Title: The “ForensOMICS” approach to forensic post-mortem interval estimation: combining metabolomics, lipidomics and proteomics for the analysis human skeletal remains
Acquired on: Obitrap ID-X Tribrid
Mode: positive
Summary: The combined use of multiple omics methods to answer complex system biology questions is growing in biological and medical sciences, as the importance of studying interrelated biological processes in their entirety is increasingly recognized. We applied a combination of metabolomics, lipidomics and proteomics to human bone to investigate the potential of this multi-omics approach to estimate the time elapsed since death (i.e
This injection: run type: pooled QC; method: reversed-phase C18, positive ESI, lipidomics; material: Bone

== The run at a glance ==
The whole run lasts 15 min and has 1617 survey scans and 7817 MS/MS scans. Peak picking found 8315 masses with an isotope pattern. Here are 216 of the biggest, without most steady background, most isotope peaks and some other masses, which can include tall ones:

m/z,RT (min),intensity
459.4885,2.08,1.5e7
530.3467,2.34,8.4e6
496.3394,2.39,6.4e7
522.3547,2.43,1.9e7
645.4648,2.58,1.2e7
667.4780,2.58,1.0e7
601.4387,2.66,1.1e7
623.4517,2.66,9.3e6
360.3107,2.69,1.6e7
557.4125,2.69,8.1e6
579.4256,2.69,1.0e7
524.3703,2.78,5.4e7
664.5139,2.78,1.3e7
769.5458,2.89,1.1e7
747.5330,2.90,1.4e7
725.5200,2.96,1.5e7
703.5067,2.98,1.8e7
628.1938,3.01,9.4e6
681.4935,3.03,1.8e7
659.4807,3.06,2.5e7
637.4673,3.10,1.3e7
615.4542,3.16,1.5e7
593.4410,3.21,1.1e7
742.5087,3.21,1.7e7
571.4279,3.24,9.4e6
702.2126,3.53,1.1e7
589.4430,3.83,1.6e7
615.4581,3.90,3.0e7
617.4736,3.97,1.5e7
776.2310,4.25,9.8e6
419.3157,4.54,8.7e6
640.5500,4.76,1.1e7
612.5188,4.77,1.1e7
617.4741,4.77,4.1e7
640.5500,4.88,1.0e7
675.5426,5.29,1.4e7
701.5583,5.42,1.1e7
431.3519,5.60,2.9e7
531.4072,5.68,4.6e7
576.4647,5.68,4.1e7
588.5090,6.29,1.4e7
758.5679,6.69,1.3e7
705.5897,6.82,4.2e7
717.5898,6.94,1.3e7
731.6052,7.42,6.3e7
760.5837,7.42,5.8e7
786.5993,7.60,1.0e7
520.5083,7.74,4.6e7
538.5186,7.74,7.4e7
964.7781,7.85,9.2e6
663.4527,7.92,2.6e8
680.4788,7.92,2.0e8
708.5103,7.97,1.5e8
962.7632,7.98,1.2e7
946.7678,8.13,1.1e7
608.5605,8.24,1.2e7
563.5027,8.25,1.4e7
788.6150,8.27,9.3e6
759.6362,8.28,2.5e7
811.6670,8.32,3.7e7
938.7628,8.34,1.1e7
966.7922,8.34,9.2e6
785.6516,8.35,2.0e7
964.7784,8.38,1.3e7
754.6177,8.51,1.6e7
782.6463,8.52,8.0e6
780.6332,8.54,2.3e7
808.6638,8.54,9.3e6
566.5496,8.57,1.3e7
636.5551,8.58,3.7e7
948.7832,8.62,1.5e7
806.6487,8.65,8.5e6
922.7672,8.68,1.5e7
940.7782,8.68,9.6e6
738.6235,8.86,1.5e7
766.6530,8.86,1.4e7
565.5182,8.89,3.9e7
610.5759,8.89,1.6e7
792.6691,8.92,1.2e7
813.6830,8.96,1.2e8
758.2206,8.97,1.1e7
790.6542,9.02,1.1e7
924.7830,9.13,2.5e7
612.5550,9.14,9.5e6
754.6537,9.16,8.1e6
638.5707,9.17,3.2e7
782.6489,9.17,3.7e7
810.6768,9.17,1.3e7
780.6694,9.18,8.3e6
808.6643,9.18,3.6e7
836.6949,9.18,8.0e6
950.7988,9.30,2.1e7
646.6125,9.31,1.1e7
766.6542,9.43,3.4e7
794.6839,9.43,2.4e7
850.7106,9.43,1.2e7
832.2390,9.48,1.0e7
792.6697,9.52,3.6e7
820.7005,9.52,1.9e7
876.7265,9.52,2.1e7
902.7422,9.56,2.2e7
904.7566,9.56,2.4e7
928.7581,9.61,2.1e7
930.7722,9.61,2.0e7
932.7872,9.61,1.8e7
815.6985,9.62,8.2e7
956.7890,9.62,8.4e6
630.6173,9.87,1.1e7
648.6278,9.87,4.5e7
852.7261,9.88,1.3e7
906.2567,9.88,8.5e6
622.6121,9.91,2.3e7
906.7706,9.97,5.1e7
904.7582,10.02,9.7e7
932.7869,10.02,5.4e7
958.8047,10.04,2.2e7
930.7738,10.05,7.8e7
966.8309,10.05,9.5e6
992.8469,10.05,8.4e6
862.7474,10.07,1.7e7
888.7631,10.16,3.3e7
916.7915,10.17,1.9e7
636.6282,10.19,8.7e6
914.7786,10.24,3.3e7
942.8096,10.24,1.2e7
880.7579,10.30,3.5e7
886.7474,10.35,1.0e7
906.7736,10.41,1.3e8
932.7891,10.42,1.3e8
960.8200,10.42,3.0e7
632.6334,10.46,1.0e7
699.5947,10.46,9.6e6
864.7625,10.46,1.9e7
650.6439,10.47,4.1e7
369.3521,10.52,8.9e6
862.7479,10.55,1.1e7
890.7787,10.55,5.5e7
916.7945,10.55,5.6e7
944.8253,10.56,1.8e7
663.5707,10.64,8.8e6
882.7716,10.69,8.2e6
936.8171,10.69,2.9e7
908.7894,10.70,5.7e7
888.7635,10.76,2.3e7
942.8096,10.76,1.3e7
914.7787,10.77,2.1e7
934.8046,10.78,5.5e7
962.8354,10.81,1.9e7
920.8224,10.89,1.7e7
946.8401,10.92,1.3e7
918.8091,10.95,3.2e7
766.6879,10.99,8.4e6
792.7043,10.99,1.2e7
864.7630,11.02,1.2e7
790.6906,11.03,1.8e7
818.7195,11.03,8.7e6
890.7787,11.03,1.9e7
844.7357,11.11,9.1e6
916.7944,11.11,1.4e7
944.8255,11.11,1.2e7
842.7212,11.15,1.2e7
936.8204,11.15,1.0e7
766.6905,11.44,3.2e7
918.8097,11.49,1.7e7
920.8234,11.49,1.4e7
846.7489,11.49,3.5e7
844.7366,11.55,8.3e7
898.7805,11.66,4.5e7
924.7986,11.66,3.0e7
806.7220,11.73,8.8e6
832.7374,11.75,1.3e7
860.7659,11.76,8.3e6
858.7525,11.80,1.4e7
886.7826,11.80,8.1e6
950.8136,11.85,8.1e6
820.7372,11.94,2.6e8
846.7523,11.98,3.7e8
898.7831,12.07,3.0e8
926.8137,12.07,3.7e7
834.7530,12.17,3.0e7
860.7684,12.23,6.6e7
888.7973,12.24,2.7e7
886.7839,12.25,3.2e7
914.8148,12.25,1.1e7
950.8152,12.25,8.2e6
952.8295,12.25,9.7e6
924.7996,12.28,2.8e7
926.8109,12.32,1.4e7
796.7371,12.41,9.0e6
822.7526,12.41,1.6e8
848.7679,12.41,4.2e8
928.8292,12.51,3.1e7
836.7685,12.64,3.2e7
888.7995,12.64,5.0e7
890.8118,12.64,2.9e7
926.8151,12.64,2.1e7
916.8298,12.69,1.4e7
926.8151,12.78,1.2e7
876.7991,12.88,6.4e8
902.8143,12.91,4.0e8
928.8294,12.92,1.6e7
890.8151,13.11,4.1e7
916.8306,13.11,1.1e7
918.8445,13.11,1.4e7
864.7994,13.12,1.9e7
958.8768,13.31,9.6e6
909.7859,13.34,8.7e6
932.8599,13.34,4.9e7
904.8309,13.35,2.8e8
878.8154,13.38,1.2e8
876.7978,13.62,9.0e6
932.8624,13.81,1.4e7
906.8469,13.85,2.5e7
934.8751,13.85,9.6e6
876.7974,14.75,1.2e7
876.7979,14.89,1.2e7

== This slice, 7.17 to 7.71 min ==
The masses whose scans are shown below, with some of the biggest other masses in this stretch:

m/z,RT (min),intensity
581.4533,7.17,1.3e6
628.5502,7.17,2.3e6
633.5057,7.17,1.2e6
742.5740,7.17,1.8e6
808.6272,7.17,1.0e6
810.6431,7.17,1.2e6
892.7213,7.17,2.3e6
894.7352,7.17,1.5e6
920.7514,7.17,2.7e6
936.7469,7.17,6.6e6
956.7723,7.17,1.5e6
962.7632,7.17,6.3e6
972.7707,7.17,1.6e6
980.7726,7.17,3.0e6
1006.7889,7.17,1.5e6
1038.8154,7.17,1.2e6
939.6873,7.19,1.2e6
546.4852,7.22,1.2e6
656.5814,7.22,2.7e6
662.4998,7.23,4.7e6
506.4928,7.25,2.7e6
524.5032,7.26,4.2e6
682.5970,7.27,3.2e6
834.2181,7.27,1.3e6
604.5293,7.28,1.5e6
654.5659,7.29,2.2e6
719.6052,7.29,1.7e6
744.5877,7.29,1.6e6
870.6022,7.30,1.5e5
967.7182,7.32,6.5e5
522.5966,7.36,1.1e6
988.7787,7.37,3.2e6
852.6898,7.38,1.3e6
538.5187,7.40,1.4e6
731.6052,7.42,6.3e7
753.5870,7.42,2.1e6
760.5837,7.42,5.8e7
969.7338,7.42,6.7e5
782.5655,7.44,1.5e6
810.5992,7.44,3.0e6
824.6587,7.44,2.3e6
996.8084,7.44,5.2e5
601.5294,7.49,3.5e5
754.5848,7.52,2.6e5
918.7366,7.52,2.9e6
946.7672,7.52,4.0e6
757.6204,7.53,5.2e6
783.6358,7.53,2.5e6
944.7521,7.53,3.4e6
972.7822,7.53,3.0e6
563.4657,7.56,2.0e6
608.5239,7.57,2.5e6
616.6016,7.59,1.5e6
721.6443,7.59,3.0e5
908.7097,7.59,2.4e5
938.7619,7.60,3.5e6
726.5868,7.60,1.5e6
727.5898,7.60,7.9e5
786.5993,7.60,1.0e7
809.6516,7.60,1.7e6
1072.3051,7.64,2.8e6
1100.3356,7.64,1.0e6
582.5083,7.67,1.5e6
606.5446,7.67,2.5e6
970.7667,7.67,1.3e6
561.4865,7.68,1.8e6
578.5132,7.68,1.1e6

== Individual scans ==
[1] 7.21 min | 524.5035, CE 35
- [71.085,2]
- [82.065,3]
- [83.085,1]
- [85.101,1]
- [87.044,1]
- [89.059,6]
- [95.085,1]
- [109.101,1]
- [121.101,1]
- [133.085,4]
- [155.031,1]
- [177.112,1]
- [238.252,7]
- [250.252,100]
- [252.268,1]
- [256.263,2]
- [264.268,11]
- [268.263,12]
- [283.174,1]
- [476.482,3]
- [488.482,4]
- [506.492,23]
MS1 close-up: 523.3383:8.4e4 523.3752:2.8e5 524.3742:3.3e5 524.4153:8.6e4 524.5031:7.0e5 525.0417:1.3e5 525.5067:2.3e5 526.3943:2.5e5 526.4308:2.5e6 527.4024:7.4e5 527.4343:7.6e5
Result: Likely formula C33H65NO3 ([M+H]+, ion C33H66NO3+). Likely class: Sphingolipids.
Peak assignments:
238.252: C16H32N+
250.252: C17H32N+
264.268: C18H34N+
268.263: C17H34NO+
506.492: C33H64NO2+

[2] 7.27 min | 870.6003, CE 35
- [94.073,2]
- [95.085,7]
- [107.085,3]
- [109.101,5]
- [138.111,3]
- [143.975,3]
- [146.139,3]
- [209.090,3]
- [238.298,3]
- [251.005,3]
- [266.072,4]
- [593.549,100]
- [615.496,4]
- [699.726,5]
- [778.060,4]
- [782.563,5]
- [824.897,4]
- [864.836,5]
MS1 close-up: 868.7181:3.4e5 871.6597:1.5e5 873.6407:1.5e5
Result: Likely formula C44H85O13P ([M+NH4]+, ion C44H89NO13P+). Likely class: Glycerophospholipids.
Peak assignments:
95.085: C7H11+
109.101: C8H13+
593.549: C38H73O4+

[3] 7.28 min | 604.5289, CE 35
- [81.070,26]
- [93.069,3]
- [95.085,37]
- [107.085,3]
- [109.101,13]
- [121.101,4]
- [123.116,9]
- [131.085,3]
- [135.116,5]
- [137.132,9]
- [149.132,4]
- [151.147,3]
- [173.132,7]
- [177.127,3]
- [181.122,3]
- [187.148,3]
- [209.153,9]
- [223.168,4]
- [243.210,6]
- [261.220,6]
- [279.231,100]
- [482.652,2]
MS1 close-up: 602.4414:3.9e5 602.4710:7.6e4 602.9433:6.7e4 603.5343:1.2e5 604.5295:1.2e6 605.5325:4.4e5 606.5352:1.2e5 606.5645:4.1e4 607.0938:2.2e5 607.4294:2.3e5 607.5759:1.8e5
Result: Likely formula C38H66O4 ([M+NH4]+, ion C38H70NO4+).
Peak assignments:
81.070: C6H9+
95.085: C7H11+
109.101: C8H13+
123.116: C9H15+
135.116: C10H15+
137.132: C10H17+
149.132: C11H17+
173.132: C13H17+
209.153: C13H21O2+
223.168: C14H23O2+
243.210: C18H27+
261.220: C18H29O+
279.231: C18H31O2+

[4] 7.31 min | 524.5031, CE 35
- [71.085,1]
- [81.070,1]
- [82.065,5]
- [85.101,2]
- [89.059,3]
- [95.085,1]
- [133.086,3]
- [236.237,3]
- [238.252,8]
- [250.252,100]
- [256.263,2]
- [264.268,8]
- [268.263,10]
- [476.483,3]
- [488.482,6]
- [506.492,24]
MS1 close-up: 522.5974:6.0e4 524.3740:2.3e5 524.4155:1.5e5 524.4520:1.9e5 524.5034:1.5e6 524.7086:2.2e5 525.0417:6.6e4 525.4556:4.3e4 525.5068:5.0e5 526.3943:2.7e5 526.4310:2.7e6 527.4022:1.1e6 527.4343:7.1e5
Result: Likely formula C33H65NO3 ([M+H]+, ion C33H66NO3+). Likely class: Sphingolipids.
Peak assignments:
82.065: C5H8N+
238.252: C16H32N+
250.252: C17H32N+
264.268: C18H34N+
268.263: C17H34NO+
488.482: C33H62NO+
506.492: C33H64NO2+

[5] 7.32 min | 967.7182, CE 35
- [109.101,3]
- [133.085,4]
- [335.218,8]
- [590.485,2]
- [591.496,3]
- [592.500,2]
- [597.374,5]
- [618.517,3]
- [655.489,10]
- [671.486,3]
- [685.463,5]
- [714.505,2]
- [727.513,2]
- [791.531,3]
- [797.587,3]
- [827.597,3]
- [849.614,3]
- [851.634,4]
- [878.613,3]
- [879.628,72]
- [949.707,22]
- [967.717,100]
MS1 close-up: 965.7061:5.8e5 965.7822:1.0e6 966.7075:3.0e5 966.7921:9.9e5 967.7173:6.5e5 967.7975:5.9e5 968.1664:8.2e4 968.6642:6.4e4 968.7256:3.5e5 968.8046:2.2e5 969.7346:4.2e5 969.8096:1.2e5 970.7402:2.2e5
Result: Mass differences fit H2O to 949.707. Low-mass fragments fit 133.085 C6H13O3+. The spectrum may be mixed.

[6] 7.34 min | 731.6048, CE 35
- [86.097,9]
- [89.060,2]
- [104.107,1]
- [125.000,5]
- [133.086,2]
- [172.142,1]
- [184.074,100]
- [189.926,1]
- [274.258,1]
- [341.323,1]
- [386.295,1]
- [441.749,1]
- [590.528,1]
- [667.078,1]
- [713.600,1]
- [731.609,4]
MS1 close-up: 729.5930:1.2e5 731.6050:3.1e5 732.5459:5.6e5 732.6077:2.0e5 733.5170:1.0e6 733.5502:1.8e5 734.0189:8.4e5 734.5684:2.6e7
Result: Lipid: SM 36:1;O2 (C41H83N2O6P, [M+H]+). Sum composition; the individual chains are not resolved.
Peak assignments:
86.097: C5H12N+
125.000: C2H6O4P+
731.609: precursor

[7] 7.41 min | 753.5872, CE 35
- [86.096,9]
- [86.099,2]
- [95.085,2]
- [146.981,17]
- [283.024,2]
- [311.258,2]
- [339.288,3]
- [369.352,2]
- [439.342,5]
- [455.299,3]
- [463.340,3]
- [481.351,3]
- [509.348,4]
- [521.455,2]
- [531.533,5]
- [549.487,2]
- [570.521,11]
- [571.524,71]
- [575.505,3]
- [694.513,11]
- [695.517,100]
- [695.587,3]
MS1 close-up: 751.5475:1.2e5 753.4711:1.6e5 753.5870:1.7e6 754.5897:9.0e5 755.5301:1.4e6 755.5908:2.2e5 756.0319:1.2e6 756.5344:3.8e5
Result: Appears at about the same time as scan 6, and together they fit one molecule, C41H83N2O6P, as [M+H]+ there and [M+Na]+ here. So this ion is probably C41H83N2NaO6P+.
Peak assignments:
86.096: C5H12N+
146.981: C2H5NaO4P+
694.513: C38H74NNaO6P+

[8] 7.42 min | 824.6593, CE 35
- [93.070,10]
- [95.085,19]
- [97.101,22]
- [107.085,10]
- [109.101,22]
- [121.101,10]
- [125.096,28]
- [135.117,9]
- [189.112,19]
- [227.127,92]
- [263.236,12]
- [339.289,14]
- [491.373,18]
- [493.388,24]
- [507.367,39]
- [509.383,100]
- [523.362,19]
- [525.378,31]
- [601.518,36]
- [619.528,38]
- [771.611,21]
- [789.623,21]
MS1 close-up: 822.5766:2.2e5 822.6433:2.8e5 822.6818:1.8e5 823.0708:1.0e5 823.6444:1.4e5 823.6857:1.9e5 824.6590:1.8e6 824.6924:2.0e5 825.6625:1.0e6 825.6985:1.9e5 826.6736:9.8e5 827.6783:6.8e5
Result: Tentative composition C48H90NO9+.
Peak assignments:
93.070: C7H9+
95.085: C7H11+
97.101: C7H13+
107.085: C8H11+
109.101: C8H13+
121.101: C9H13+
125.096: C8H13O+
135.117: C10H15+
189.112: C9H17O4+
227.127: C12H19O4+
263.236: C18H31O+
339.289: C21H39O3+
491.373: C30H51O5+
493.388: C30H53O5+
507.367: C30H51O6+
509.383: C30H53O6+
523.362: C30H51O7+
525.378: C30H53O7+
601.518: C39H69O4+
619.528: C39H71O5+
771.611: C48H83O7+
789.623: C48H85O8+

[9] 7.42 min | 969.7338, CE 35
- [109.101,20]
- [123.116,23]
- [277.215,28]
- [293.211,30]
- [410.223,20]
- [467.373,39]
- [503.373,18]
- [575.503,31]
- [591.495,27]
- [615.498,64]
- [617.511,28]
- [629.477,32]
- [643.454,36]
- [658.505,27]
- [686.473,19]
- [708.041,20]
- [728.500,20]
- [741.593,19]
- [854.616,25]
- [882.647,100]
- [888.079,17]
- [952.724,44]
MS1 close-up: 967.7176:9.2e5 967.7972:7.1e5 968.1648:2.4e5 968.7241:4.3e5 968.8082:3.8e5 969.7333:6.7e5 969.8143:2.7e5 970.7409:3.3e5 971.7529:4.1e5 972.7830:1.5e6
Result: Low-mass fragments fit 123.116 C9H15+, 109.101 C8H13+.

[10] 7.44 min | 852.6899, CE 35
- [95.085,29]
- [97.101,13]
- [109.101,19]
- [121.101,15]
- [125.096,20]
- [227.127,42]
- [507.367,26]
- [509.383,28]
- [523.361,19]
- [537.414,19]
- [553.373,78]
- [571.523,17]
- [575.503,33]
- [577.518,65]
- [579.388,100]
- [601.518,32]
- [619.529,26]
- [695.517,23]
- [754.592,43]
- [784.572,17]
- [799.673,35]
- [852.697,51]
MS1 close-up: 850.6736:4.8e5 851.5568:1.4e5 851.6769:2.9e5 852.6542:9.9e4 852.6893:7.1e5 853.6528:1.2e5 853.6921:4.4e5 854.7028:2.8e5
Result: Low-mass fragments fit 125.096 C8H13O+, 121.101 C9H13+, 109.101 C8H13+, 97.101 C7H13+, 95.085 C7H11+.

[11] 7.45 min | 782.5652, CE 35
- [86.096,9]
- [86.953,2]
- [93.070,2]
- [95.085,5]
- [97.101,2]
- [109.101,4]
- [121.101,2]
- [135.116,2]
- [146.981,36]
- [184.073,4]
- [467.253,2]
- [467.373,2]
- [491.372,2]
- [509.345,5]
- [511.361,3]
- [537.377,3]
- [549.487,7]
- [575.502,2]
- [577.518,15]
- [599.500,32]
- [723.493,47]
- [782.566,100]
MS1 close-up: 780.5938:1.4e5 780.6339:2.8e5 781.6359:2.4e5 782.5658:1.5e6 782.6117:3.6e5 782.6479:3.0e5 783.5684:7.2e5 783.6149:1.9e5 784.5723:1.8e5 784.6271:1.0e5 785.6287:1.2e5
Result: Tentative composition C42H82NNaO8P+. Likely class: Glycerophospholipids.
Peak assignments:
86.096: C5H12N+
93.070: C7H9+
95.085: C7H11+
109.101: C8H13+
135.116: C10H15+
146.981: C2H5NaO4P+
467.253: C23H41NaO6P+
491.372: C30H51O5+
549.487: C35H65O4+
575.502: C37H67O4+
577.518: C37H69O4+
723.493: C39H73NaO8P+
782.566: precursor

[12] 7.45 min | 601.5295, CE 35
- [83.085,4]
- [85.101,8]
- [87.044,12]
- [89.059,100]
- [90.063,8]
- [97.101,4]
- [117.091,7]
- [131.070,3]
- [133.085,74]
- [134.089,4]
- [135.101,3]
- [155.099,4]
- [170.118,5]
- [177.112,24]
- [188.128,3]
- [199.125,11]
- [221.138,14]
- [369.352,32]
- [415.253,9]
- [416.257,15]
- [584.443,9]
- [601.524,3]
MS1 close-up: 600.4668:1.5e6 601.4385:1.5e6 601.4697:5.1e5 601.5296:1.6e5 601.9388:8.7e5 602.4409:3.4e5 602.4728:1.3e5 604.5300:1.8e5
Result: Low-mass fragments fit 133.085 C6H13O3+, 117.091 C6H13O2+, 89.059 C4H9O2+, 87.044 C4H7O2+, 85.101 C6H13+. Possible markers: 133.085 (polyethylene glycol unit), 89.059 (polyethylene glycol unit). The spectrum may be mixed.

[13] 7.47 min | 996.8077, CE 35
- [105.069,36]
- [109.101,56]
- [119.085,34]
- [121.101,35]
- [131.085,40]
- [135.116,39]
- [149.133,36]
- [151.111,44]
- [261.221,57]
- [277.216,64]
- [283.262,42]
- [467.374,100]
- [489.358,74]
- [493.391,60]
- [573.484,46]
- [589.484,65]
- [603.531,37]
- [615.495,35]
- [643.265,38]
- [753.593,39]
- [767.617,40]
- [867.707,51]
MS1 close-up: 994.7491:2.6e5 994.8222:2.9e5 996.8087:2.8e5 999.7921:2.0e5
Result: Low-mass fragments fit 151.111 C10H15O+, 149.133 C11H17+, 135.116 C10H15+, 131.085 C10H11+, 121.101 C9H13+, 119.085 C9H11+, 109.101 C8H13+, 105.069 C8H9+.

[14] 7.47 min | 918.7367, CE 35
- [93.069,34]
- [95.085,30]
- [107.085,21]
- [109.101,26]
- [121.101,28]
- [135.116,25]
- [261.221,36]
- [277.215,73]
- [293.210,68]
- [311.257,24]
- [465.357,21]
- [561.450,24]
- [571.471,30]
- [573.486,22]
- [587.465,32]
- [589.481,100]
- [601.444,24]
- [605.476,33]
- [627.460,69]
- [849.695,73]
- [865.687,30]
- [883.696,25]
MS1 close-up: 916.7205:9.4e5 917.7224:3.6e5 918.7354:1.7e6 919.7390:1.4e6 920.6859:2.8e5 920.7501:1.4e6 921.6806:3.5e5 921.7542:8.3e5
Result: Tentative composition C55H100NO9+.
Peak assignments:
93.069: C7H9+
95.085: C7H11+
107.085: C8H11+
109.101: C8H13+
121.101: C9H13+
135.116: C10H15+
261.221: C18H29O+
277.215: C18H29O2+
293.210: C18H29O3+
311.257: C19H35O3+
465.357: C28H49O5+
561.450: C35H61O5+
571.471: C37H63O4+
573.486: C37H65O4+
587.465: C37H63O5+
589.481: C37H65O5+
601.444: C37H61O6+
605.476: C37H65O6+
865.687: C55H93O7+
883.696: C55H95O8+

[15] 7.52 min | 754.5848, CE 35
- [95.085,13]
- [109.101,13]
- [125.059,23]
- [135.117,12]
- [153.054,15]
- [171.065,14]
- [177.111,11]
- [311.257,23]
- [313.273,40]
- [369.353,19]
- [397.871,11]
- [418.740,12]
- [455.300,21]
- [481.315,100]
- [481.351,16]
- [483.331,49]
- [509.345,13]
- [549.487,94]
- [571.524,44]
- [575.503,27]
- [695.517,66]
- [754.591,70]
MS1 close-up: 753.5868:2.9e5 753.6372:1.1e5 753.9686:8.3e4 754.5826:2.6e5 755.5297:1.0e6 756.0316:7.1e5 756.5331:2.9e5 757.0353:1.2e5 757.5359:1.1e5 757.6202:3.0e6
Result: Low-mass fragments fit 171.065 C8H11O4+, 153.054 C8H9O3+, 135.117 C10H15+, 125.059 C7H9O2+, 109.101 C8H13+, 95.085 C7H11+.

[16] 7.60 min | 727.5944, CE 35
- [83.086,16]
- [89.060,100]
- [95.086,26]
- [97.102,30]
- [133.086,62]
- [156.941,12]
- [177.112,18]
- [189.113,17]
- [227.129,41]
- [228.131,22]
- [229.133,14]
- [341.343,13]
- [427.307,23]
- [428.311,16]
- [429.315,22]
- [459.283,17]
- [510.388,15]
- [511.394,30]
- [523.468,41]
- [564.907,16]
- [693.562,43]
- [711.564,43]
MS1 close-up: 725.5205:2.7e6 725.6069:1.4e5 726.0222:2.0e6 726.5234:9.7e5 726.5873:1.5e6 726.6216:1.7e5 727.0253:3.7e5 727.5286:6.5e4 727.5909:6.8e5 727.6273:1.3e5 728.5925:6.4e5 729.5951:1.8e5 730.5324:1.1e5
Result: Low-mass fragments fit 95.086 C7H11+, 89.060 C4H9O2+, 83.086 C6H11+. Possible markers: 89.060 (polyethylene glycol unit).

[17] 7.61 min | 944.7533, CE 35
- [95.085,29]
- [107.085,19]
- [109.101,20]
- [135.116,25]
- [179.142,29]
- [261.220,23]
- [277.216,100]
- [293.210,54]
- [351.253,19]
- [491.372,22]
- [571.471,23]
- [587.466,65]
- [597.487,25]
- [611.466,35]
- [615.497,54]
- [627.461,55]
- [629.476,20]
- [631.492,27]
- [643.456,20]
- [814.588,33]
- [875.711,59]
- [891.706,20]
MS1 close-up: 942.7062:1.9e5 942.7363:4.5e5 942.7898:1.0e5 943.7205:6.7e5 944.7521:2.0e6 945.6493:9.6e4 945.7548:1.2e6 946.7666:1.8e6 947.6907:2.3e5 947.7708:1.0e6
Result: Likely formula C57H98O9 ([M+NH4]+, ion C57H102NO9+).
Peak assignments:
95.085: C7H11+
107.085: C8H11+
109.101: C8H13+
135.116: C10H15+
179.142: C12H19O+
261.220: C18H29O+
277.216: C18H29O2+
293.210: C18H29O3+
351.253: C21H35O4+
491.372: C30H51O5+
571.471: C37H63O4+
587.466: C37H63O5+
597.487: C39H65O4+
611.466: C39H63O5+
615.497: C39H67O5+
627.461: C39H63O6+
629.476: C39H65O6+
631.492: C39H67O6+
643.456: C39H63O7+
891.706: C57H95O7+

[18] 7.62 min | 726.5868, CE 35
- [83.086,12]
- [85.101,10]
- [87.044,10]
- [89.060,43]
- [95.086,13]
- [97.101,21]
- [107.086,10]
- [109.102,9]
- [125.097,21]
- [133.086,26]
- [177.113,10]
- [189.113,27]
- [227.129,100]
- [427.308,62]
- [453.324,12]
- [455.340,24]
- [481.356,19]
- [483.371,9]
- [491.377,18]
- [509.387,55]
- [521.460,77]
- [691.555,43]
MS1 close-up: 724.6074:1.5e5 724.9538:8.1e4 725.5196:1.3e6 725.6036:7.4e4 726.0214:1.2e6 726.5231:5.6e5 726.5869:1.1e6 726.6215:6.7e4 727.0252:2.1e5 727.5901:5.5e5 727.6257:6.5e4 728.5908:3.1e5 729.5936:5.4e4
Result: Tentative composition C42H80NO8+. The spectrum may be mixed.

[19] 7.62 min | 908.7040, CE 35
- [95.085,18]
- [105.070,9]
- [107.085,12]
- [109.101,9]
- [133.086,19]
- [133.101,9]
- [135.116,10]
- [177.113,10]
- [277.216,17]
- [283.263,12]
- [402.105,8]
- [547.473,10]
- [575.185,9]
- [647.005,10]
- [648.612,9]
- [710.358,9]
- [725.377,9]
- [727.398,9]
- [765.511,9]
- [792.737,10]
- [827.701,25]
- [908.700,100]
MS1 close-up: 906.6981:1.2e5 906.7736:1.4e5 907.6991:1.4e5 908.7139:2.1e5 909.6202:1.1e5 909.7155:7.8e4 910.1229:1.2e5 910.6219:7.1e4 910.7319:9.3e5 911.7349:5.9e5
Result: Low-mass fragments fit 135.116 C10H15+, 133.101 C10H13+, 133.086 C6H13O3+, 109.101 C8H13+, 107.085 C8H11+, 105.070 C8H9+, 95.085 C7H11+. Possible markers: 133.086 (polyethylene glycol unit).

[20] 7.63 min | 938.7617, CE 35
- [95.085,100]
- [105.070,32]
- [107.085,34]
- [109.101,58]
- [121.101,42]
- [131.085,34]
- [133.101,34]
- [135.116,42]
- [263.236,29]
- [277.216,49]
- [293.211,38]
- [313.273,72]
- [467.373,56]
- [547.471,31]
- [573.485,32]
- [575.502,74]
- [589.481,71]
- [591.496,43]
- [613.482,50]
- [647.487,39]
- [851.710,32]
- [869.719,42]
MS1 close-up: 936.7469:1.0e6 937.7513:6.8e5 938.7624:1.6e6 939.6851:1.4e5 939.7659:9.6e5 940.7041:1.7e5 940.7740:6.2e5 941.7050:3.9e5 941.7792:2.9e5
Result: Low-mass fragments fit 135.116 C10H15+, 133.101 C10H13+, 131.085 C10H11+, 121.101 C9H13+, 109.101 C8H13+, 107.085 C8H11+, 105.070 C8H9+, 95.085 C7H11+.

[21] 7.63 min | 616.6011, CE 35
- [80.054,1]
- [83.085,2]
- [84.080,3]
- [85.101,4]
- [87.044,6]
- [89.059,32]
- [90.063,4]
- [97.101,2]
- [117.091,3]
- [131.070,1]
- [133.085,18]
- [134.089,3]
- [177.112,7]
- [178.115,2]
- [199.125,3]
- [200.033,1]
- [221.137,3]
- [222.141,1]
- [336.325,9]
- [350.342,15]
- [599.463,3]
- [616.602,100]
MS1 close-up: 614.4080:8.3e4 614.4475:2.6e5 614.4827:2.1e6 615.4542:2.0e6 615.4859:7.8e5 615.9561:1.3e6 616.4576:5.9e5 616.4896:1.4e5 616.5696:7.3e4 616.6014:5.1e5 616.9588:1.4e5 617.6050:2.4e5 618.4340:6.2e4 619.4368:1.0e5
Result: The ion is C41H78NO2+. A better scan would help confirm this. The spectrum may be mixed.
Peak assignments:
83.085: C6H11+
84.080: C5H10N+
85.101: C6H13+
87.044: C4H7O2+
97.101: C7H13+
117.091: C6H13O2+
336.325: C22H42NO+
350.342: C23H44NO+
616.602: precursor

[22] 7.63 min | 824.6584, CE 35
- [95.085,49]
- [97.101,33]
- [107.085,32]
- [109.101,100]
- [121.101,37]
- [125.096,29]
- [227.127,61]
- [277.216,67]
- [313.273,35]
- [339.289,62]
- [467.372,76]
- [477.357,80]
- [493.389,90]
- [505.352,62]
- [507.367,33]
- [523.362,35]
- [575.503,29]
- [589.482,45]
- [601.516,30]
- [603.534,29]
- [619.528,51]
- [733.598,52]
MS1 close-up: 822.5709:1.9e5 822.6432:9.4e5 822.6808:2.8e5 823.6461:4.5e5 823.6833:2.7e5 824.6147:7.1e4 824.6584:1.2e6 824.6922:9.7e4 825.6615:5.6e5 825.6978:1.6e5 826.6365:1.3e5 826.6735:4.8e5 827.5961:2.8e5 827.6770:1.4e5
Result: Tentative composition C48H90NO9+. A better scan would help confirm this.
Peak assignments:
95.085: C7H11+
97.101: C7H13+
107.085: C8H11+
109.101: C8H13+
121.101: C9H13+
125.096: C8H13O+
227.127: C12H19O4+
277.216: C18H29O2+
313.273: C19H37O3+
339.289: C21H39O3+
467.372: C28H51O5+
477.357: C29H49O5+
493.389: C30H53O5+
507.367: C30H51O6+
523.362: C30H51O7+
575.503: C37H67O4+
589.482: C37H65O5+
601.516: C39H69O4+
603.534: C39H71O4+
619.528: C39H71O5+

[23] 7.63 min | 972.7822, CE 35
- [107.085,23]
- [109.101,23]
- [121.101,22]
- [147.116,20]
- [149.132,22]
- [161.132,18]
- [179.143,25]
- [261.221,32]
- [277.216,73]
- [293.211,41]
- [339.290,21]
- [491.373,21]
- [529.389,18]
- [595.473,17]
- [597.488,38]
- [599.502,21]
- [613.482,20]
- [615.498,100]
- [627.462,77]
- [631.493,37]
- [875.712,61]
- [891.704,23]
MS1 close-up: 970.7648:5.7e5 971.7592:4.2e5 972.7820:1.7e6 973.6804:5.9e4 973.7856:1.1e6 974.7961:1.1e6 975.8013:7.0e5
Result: Low-mass fragments fit 161.132 C12H17+, 149.132 C11H17+, 147.116 C11H15+, 121.101 C9H13+, 109.101 C8H13+, 107.085 C8H11+.

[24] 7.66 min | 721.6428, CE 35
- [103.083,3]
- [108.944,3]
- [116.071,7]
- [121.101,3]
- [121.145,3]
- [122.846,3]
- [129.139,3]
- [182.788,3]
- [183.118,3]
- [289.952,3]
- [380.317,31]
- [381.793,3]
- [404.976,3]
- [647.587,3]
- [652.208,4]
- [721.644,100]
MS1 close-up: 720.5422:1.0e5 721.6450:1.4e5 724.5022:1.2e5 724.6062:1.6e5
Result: Low-mass fragments fit 121.101 C9H13+, 116.071 C5H10NO2+.

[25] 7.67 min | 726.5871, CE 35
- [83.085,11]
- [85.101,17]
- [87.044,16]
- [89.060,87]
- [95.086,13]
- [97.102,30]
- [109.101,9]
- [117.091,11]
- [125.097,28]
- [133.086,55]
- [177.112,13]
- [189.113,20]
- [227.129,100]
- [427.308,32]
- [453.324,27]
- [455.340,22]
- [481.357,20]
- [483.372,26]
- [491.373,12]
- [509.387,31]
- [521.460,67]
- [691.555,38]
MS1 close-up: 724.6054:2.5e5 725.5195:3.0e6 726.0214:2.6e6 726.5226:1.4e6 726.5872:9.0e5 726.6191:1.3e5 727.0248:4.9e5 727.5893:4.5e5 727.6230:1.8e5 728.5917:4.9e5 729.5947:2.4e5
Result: Tentative composition C42H80NO8+. The spectrum may be mixed.
Peak assignments:
83.085: C6H11+
85.101: C6H13+
87.044: C4H7O2+
95.086: C7H11+
97.102: C7H13+
109.101: C8H13+
117.091: C6H13O2+
227.129: C15H17NO+•

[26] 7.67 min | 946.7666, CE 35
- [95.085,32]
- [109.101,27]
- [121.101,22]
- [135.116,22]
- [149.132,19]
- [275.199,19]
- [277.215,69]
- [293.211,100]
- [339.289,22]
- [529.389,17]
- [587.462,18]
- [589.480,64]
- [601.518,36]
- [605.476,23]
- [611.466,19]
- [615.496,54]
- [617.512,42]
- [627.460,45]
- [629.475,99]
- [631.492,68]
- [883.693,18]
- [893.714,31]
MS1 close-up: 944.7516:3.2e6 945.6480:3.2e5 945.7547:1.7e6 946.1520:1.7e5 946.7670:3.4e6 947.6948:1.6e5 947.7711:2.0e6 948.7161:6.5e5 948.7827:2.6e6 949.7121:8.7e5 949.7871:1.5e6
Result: Tentative composition C57H104NO9+.
Peak assignments:
95.085: C7H11+
109.101: C8H13+
121.101: C9H13+
135.116: C10H15+
149.132: C11H17+
275.199: C18H27O2+
277.215: C18H29O2+
293.211: C18H29O3+
339.289: C21H39O3+
529.389: C33H53O5+
589.480: C37H65O5+
601.518: C39H69O4+
605.476: C37H65O6+
615.496: C39H67O5+
617.512: C39H69O5+
629.475: C39H65O6+
631.492: C39H67O6+

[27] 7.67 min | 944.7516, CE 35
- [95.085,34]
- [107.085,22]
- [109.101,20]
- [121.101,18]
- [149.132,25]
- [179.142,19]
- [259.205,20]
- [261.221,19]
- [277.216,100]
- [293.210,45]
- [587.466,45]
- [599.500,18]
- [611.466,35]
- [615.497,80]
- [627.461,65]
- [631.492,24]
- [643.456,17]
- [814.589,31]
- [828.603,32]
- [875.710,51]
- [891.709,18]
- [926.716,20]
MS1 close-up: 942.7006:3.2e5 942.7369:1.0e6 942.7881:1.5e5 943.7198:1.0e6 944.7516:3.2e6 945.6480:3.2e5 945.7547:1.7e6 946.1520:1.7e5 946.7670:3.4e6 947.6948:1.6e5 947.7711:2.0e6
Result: Likely formula C57H98O9 ([M+NH4]+, ion C57H102NO9+).
Peak assignments:
95.085: C7H11+
107.085: C8H11+
109.101: C8H13+
121.101: C9H13+
149.132: C11H17+
179.142: C12H19O+
259.205: C18H27O+
261.221: C18H29O+
277.216: C18H29O2+
293.210: C18H29O3+
587.466: C37H63O5+
599.500: C39H67O4+
611.466: C39H63O5+
615.497: C39H67O5+
627.461: C39H63O6+
631.492: C39H67O6+
643.456: C39H63O7+
891.709: C53H97NO9+•
926.716: C57H98O9+•

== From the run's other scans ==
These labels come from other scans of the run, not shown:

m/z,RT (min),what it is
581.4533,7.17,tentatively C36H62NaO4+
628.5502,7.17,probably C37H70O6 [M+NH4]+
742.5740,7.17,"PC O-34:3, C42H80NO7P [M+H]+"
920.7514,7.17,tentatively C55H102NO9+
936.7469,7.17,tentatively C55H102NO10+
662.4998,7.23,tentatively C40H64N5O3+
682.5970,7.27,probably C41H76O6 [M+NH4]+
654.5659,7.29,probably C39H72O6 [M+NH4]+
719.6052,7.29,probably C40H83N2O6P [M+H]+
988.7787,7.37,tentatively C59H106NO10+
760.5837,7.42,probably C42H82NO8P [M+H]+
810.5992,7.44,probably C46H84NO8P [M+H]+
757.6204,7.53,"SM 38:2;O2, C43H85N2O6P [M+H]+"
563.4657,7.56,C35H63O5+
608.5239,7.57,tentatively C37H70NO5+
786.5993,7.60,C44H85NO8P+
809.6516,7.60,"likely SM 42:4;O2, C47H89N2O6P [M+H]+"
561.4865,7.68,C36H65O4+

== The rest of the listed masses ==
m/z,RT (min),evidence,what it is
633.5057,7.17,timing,probably [M+Na]+ of the molecule that gives 628.5502 (C37H70O6)
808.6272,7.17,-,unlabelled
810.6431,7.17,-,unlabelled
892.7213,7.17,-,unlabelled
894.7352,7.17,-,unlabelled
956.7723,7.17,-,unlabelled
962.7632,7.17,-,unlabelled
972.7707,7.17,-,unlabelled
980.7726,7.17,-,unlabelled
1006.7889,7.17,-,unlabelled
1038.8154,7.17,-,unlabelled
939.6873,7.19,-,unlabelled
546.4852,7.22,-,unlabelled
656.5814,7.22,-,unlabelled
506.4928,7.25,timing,probably [M+H-H2O]+ of the molecule that gives 524.5032 (C33H65NO3)
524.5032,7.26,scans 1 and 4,probably C33H65NO3 [M+H]+
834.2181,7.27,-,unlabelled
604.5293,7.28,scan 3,probably C38H66O4 [M+NH4]+
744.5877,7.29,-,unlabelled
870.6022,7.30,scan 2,probably C44H85O13P [M+NH4]+
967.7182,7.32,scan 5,unlabelled
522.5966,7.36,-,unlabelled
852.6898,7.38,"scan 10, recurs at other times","unlabelled (perhaps background, or a peak's tail)"
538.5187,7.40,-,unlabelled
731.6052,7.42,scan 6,"SM 36:1;O2, C41H83N2O6P [M+H]+"
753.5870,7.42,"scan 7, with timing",probably [M+Na]+ of the molecule that gives 731.6052 (SM 36:1;O2)
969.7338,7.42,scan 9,unlabelled
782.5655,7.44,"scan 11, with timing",probably [M+Na]+ of the molecule that gives 760.5837 (C42H82NO8P)
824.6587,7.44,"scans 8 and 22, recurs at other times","tentatively C48H90NO9+ (perhaps background, or a peak's tail)"
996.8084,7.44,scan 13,unlabelled
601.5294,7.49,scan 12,unlabelled
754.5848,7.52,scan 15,unlabelled
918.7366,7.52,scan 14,tentatively C55H100NO9+
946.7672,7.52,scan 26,tentatively C57H104NO9+
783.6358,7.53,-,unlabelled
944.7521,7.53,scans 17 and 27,probably C57H98O9 [M+NH4]+
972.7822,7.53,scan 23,unlabelled
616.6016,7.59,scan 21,probably C41H78NO2+ (the spectrum may be mixed)
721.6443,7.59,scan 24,unlabelled
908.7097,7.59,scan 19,unlabelled
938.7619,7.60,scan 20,unlabelled
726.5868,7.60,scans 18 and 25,tentatively C42H80NO8+ (the spectrum may be mixed)
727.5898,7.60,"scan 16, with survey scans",probably an isotope peak of 726.5868
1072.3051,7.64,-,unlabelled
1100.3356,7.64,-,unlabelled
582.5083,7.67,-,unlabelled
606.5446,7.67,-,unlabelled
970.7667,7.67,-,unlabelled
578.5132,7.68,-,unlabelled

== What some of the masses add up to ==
- At 7.17 min, 2 masses probably come from one molecule, C37H70O6: 628.5502 [M+NH4]+ and 633.5057 [M+Na]+.
- At 7.26 min, 2 masses probably come from one molecule, C33H65NO3: 524.5032 [M+H]+ and 506.4928 [M+H-H2O]+.
- At 7.42 min, 2 masses probably come from one molecule, SM 36:1;O2 (C41H83N2O6P): 731.6052 [M+H]+ and 753.5870 [M+Na]+.
- At 7.42 min, 2 masses probably come from one molecule, C42H82NO8P: 760.5837 [M+H]+ and 782.5655 [M+Na]+.